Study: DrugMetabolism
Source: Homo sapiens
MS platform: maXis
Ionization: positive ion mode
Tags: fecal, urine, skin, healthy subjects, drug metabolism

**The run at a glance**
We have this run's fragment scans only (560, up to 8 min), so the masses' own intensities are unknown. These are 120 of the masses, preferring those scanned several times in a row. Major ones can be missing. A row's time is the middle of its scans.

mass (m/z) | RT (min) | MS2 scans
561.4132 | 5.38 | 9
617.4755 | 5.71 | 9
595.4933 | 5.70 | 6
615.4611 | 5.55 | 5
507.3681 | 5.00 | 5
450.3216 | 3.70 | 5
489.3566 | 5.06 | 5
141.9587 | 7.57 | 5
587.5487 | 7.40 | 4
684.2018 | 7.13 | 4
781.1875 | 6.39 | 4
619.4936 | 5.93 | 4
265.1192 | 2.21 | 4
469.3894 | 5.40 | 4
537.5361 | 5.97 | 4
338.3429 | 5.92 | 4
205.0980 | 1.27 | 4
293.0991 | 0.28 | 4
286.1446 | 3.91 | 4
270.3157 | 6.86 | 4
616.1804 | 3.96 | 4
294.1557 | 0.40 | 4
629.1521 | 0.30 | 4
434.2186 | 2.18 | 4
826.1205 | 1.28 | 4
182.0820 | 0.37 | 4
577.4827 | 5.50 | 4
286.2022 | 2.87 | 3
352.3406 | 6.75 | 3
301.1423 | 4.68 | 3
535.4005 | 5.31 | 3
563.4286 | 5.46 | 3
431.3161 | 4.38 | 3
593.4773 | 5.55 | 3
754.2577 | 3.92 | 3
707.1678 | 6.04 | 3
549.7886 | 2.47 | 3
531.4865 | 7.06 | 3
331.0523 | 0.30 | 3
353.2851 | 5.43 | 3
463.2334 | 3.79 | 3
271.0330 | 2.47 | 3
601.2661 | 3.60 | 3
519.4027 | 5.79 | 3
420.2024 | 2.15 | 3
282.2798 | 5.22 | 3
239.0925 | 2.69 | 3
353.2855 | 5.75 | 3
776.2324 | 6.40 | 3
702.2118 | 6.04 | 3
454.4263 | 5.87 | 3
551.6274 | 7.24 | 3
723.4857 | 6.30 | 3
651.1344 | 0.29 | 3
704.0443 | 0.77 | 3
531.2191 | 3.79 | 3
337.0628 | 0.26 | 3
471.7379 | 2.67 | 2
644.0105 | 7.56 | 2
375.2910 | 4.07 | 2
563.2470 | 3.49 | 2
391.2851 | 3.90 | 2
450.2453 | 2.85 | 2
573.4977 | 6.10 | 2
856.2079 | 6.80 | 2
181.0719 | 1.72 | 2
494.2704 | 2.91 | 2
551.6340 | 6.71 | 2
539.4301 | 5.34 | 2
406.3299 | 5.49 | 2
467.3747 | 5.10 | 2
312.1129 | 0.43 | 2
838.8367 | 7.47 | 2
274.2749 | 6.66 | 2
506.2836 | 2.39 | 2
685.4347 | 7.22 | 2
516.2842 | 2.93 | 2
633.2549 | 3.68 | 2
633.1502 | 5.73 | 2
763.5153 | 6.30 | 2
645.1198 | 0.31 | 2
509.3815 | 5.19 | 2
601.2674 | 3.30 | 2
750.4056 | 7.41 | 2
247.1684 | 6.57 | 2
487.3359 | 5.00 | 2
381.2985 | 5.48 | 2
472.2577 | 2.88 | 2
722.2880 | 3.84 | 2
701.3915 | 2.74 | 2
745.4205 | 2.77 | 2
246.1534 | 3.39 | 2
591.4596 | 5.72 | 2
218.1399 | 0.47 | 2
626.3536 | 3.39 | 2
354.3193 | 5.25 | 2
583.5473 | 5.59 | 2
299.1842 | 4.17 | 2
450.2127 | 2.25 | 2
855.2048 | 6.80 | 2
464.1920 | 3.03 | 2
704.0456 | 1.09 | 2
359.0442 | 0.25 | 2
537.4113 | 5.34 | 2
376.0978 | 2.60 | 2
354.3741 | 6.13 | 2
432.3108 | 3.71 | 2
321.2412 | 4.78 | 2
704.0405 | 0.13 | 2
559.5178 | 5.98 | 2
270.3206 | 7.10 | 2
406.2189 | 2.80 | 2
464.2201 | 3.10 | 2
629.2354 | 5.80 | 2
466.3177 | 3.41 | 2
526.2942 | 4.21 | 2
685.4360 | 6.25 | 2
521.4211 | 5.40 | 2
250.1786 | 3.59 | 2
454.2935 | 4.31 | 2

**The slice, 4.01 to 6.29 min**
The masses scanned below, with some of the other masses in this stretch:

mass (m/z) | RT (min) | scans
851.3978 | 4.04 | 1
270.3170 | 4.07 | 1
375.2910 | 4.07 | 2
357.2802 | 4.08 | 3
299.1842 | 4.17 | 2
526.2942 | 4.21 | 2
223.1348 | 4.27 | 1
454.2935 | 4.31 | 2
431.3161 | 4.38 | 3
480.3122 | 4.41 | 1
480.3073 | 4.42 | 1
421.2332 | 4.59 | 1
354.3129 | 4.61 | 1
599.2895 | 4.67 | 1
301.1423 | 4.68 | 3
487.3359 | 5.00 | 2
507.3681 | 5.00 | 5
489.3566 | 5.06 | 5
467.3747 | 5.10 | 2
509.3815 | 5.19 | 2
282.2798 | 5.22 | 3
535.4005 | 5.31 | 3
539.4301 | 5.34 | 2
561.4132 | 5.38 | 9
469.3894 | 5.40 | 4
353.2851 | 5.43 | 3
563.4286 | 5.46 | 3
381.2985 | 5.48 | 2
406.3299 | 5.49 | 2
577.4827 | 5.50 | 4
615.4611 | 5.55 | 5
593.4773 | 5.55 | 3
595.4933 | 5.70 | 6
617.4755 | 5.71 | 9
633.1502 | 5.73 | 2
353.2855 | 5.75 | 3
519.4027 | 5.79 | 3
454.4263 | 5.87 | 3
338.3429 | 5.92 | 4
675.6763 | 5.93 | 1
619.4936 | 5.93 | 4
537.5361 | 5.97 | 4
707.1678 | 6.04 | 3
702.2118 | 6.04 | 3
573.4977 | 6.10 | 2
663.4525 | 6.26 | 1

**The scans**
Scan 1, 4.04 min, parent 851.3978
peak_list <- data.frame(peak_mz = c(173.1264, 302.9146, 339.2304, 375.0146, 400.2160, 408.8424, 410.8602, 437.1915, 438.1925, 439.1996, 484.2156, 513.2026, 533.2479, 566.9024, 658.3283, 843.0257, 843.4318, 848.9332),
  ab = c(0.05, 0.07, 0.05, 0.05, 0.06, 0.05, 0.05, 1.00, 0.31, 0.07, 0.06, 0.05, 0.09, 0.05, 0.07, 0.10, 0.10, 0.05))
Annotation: Tentative composition C48H60NaO12+. A better scan would help confirm this. (p = 0.77)

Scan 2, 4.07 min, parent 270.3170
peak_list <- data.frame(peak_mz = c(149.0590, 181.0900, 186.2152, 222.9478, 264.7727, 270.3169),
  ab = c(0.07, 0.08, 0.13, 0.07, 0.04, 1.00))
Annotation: Composition C18H40N+; not identified further. A better scan would help confirm this.

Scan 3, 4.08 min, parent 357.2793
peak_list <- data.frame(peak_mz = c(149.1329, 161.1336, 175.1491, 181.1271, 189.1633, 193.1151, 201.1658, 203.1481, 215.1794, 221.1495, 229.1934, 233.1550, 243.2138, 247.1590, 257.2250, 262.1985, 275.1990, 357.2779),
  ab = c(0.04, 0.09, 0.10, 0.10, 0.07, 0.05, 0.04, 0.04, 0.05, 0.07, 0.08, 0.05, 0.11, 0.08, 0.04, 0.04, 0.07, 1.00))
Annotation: Tentative composition C24H37O2+.

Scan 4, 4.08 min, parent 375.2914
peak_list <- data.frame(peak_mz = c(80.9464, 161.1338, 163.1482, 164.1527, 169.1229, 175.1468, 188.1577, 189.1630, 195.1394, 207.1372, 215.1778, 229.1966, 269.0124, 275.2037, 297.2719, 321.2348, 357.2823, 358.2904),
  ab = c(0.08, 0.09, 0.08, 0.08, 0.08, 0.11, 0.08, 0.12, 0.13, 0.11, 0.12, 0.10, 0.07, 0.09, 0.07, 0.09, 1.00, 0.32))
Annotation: Tentative composition C24H39O3+.

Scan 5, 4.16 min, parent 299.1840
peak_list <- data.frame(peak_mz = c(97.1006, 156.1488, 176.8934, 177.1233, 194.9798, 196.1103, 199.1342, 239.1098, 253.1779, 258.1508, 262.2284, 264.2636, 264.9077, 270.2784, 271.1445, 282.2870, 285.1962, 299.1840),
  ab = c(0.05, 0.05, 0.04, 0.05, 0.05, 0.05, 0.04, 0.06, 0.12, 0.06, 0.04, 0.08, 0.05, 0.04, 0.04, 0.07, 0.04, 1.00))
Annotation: Precursor loses CH2O2 to 253.1779. By mass alone: 97.1006 C7H13+.

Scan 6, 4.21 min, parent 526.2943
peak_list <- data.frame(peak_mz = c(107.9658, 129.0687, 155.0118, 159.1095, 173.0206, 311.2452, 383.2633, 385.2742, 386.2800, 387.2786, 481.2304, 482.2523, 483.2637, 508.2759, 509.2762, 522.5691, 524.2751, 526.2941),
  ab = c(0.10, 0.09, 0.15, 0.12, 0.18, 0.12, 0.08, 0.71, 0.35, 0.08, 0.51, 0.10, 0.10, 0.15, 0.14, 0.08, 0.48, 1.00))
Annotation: Lipid: LPE 22:6 (C27H44NO7P, [M+H]+).
Fragment ions: 526.2941: C27H45NO7P+ (precursor) | 508.2759: C27H43NO6P+ (loss of H2O) | 481.2304: C25H38O7P+ (loss of C2H7N) | 385.2742: C25H37O3+ | 173.0206: C3H10O6P+ | 129.0687: C10H9+

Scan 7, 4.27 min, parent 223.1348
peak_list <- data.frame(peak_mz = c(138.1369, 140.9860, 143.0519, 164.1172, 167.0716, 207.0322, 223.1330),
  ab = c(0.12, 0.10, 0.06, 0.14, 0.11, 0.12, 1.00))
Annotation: Composition C13H19O3+; not identified further. Possibly formed in the source.

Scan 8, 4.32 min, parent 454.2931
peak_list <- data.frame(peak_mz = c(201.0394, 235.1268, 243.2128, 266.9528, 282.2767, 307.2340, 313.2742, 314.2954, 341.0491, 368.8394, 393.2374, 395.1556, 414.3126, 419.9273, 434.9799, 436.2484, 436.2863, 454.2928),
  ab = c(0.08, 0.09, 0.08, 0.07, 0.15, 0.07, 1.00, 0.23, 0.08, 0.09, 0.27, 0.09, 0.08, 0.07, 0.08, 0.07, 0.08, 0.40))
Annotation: Lipid: LPE 16:0 (C21H44NO7P, [M+H]+). The spectrum gives chain length, not branching or attachment site.
Fragment ions: 454.2928: C21H45NO7P+ (precursor) | 393.2374: C19H38O6P+ (loss of C2H7NO) | 313.2742: C19H37O3+ | 282.2767: C18H36NO+

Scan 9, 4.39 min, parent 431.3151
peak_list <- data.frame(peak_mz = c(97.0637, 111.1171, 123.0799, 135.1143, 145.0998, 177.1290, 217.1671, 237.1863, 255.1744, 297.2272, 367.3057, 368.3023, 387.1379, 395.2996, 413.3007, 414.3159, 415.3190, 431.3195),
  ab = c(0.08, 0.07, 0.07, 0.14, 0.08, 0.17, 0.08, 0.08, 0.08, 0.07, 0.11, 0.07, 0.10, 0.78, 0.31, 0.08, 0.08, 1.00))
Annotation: Precursor loses H2O to 413.3007. By mass alone: 111.1171 C8H15+.

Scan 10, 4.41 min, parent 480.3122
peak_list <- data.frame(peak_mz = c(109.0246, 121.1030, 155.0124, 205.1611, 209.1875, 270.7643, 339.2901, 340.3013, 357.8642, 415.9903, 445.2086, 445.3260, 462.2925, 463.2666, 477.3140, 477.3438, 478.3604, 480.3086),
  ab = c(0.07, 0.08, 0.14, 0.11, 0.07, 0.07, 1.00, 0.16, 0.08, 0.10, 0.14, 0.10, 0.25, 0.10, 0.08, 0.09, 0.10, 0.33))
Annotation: A weak lead: LPE 18:1, C23H46NO7P, [M+H]+. (p = 0.59).
Fragment ions: 480.3086: C23H47NO7P+ (precursor) | 462.2925: C23H45NO6P+ (loss of H2O) | 339.2901: C21H39O3+ | 209.1875: C14H25O+

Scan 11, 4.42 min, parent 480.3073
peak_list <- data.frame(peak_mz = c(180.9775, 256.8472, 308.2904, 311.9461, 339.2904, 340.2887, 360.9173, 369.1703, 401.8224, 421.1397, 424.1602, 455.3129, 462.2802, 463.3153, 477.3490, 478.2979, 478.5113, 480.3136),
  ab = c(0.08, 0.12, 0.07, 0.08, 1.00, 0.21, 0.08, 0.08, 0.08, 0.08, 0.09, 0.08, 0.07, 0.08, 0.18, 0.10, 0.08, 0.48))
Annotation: Lipid: LPE 18:1 (C23H46NO7P, [M+H]+). The chain is known only by its carbons and double bonds.
Fragment ions: 339.2904: C21H39O3+ | 308.2904: C20H38NO+

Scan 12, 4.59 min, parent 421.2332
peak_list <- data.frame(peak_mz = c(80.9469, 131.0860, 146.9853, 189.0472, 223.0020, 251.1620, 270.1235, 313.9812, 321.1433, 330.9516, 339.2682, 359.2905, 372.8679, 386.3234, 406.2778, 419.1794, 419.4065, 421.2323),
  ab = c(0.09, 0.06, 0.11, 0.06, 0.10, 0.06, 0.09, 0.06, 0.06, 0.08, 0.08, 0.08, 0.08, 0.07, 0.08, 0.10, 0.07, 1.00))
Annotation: Tentative composition C18H39NaO7P+. A better scan would help confirm this.

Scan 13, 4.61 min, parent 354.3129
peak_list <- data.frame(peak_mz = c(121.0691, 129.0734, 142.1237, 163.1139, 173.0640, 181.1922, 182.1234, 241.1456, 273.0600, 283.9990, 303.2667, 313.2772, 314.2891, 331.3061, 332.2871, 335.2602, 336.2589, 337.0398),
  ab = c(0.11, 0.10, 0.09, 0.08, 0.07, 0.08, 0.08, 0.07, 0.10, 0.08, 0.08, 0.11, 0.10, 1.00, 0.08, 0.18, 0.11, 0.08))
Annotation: Tentative composition C23H41NNa+. Another ion of the same compound would help confirm this. Some main peaks are unassigned, so the spectrum may be mixed.

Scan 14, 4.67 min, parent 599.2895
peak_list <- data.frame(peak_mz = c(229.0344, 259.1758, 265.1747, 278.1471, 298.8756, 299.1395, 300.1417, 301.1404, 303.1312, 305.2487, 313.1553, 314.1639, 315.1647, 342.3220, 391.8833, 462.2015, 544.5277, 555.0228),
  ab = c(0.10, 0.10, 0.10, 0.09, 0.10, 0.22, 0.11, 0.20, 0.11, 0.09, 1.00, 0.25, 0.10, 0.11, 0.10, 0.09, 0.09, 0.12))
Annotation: Likely formula C34H38N4O6 ([M+H]+, ion C34H39N4O6+). A better scan would help confirm this. (p = 0.82).
Fragment ions: 314.1639: C21H20N3+ | 300.1417: C14H22NO6+ | 278.1471: C14H20N3O3+ | 265.1747: C11H25N2O5+ | 259.1758: C11H23N4O3+
Structure candidates for C34H38N4O6 [M+H]+, most likely first: C=CC1=C(C)C(=O)NC1=Cc1[nH]c(C(C)c2[nH]c(C=C3NC(=O)C(C)=C3C=C)c(C)c2CCC(=O)O)c(CCC(=O)O)c1C 0.06 | C=CC1=C(C)C(=Cc2[nH]c(Cc3[nH]c(C=C4NC(=O)C(C)=C4C=C)c(C)c3CCC(=O)O)c(CCC(=O)OC)c2C)NC1=O 0.04 | C=CC1=C(C)C(=Cc2[nH]c(Cc3[nH]c(C=C4NC(=O)C(C)=C4C=C)c(C)c3CCC(=O)OC)c(CCC(=O)O)c2C)NC1=O 0.04 | C=CC1=C(C)C(=O)NC1=Cc1[nH]c(Cc2[nH]c(C=C3NC(=O)C(C)=C3C=C)c(C)c2CCC(=O)OC)c(CCC(=O)O)c1C 0.03 | none of these 0.83

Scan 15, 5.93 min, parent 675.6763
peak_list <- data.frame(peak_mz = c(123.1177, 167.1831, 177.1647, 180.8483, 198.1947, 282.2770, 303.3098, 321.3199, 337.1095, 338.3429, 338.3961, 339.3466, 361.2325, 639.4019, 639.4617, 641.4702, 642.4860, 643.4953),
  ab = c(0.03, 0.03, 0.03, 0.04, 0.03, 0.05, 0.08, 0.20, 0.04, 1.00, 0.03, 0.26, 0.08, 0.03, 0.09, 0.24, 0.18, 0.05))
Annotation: Composition C44H87N2O2+; not identified further. (p = 0.99).
Fragment ions: 338.3429: C22H44NO+ | 282.2770: C18H36NO+

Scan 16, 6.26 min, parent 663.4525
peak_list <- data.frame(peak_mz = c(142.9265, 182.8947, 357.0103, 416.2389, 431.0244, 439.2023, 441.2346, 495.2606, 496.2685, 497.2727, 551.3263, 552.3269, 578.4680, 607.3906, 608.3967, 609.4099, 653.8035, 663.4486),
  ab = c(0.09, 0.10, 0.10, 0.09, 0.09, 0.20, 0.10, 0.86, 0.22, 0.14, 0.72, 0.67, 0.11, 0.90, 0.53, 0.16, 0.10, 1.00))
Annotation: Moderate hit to Tris(2,4-di-tert-butylphenyl)phosphate, CC(C)(C)c1ccc(OP(=O)(Oc2ccc(C(C)(C)C)cc2C(C)(C)C)Oc2ccc(C(C)(C)C)cc2C(C)(C)C)c(C(C)(C)C)c1; C42H63O4P as [M+H]+. The formula is firmer than the structure.
Fragment ions: 663.4486: C42H64O4P+ (precursor) | 607.3906: C38H56O4P+ (loss of C4H8) | 551.3263: C34H48O4P+ | 439.2023: C26H32O4P+

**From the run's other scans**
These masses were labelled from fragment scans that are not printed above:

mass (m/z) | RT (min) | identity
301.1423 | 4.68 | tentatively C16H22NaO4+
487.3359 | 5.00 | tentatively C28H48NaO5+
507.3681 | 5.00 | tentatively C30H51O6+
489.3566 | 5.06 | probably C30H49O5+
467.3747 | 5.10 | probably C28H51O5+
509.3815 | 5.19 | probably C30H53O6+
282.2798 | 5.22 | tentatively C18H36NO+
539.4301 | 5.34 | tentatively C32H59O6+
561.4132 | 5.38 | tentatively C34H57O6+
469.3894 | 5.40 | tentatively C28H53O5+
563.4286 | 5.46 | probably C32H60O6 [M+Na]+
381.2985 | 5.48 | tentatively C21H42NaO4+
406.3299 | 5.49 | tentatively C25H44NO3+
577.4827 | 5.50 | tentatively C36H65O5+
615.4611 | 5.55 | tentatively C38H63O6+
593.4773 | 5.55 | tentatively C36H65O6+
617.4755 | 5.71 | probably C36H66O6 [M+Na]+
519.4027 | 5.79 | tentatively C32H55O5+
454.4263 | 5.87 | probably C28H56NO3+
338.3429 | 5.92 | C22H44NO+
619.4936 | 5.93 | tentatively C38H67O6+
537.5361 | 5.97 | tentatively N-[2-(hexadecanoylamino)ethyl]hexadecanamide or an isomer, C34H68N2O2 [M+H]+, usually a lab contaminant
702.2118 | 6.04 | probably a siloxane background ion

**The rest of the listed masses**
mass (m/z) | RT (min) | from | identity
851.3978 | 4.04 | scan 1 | tentatively C48H60NaO12+
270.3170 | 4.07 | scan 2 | probably C18H40N+
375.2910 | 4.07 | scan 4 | tentatively C24H39O3+
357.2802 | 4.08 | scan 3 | tentatively C24H37O2+
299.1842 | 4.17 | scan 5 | unassigned
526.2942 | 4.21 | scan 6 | LPE 22:6, C27H44NO7P [M+H]+
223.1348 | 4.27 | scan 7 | probably C13H19O3+
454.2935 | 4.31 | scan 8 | LPE 16:0, C21H44NO7P [M+H]+
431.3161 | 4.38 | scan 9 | unassigned
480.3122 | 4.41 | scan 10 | tentatively LPE 18:1, C23H46NO7P [M+H]+
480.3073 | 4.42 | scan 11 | LPE 18:1, C23H46NO7P [M+H]+
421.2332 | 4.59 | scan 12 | tentatively C18H39NaO7P+
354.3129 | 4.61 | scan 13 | tentatively C23H41NNa+ (the spectrum may be mixed)
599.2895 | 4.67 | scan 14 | probably C34H38N4O6 [M+H]+
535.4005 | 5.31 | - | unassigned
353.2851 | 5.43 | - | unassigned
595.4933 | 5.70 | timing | probably [M+H]+ of the molecule that gives 617.4755 (C36H66O6)
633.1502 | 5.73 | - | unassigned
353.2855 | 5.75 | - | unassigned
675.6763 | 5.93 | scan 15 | C44H87N2O2+
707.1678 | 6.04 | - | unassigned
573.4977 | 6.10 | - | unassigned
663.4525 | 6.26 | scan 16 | tentatively Tris(2,4-di-tert-butylphenyl)phosphate or an isomer, C42H63O4P [M+H]+, usually a lab contaminant

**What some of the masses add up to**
- At 5.71 min, 2 masses probably come from one molecule, C36H66O6: 617.4755 [M+Na]+ and 595.4933 [M+H]+.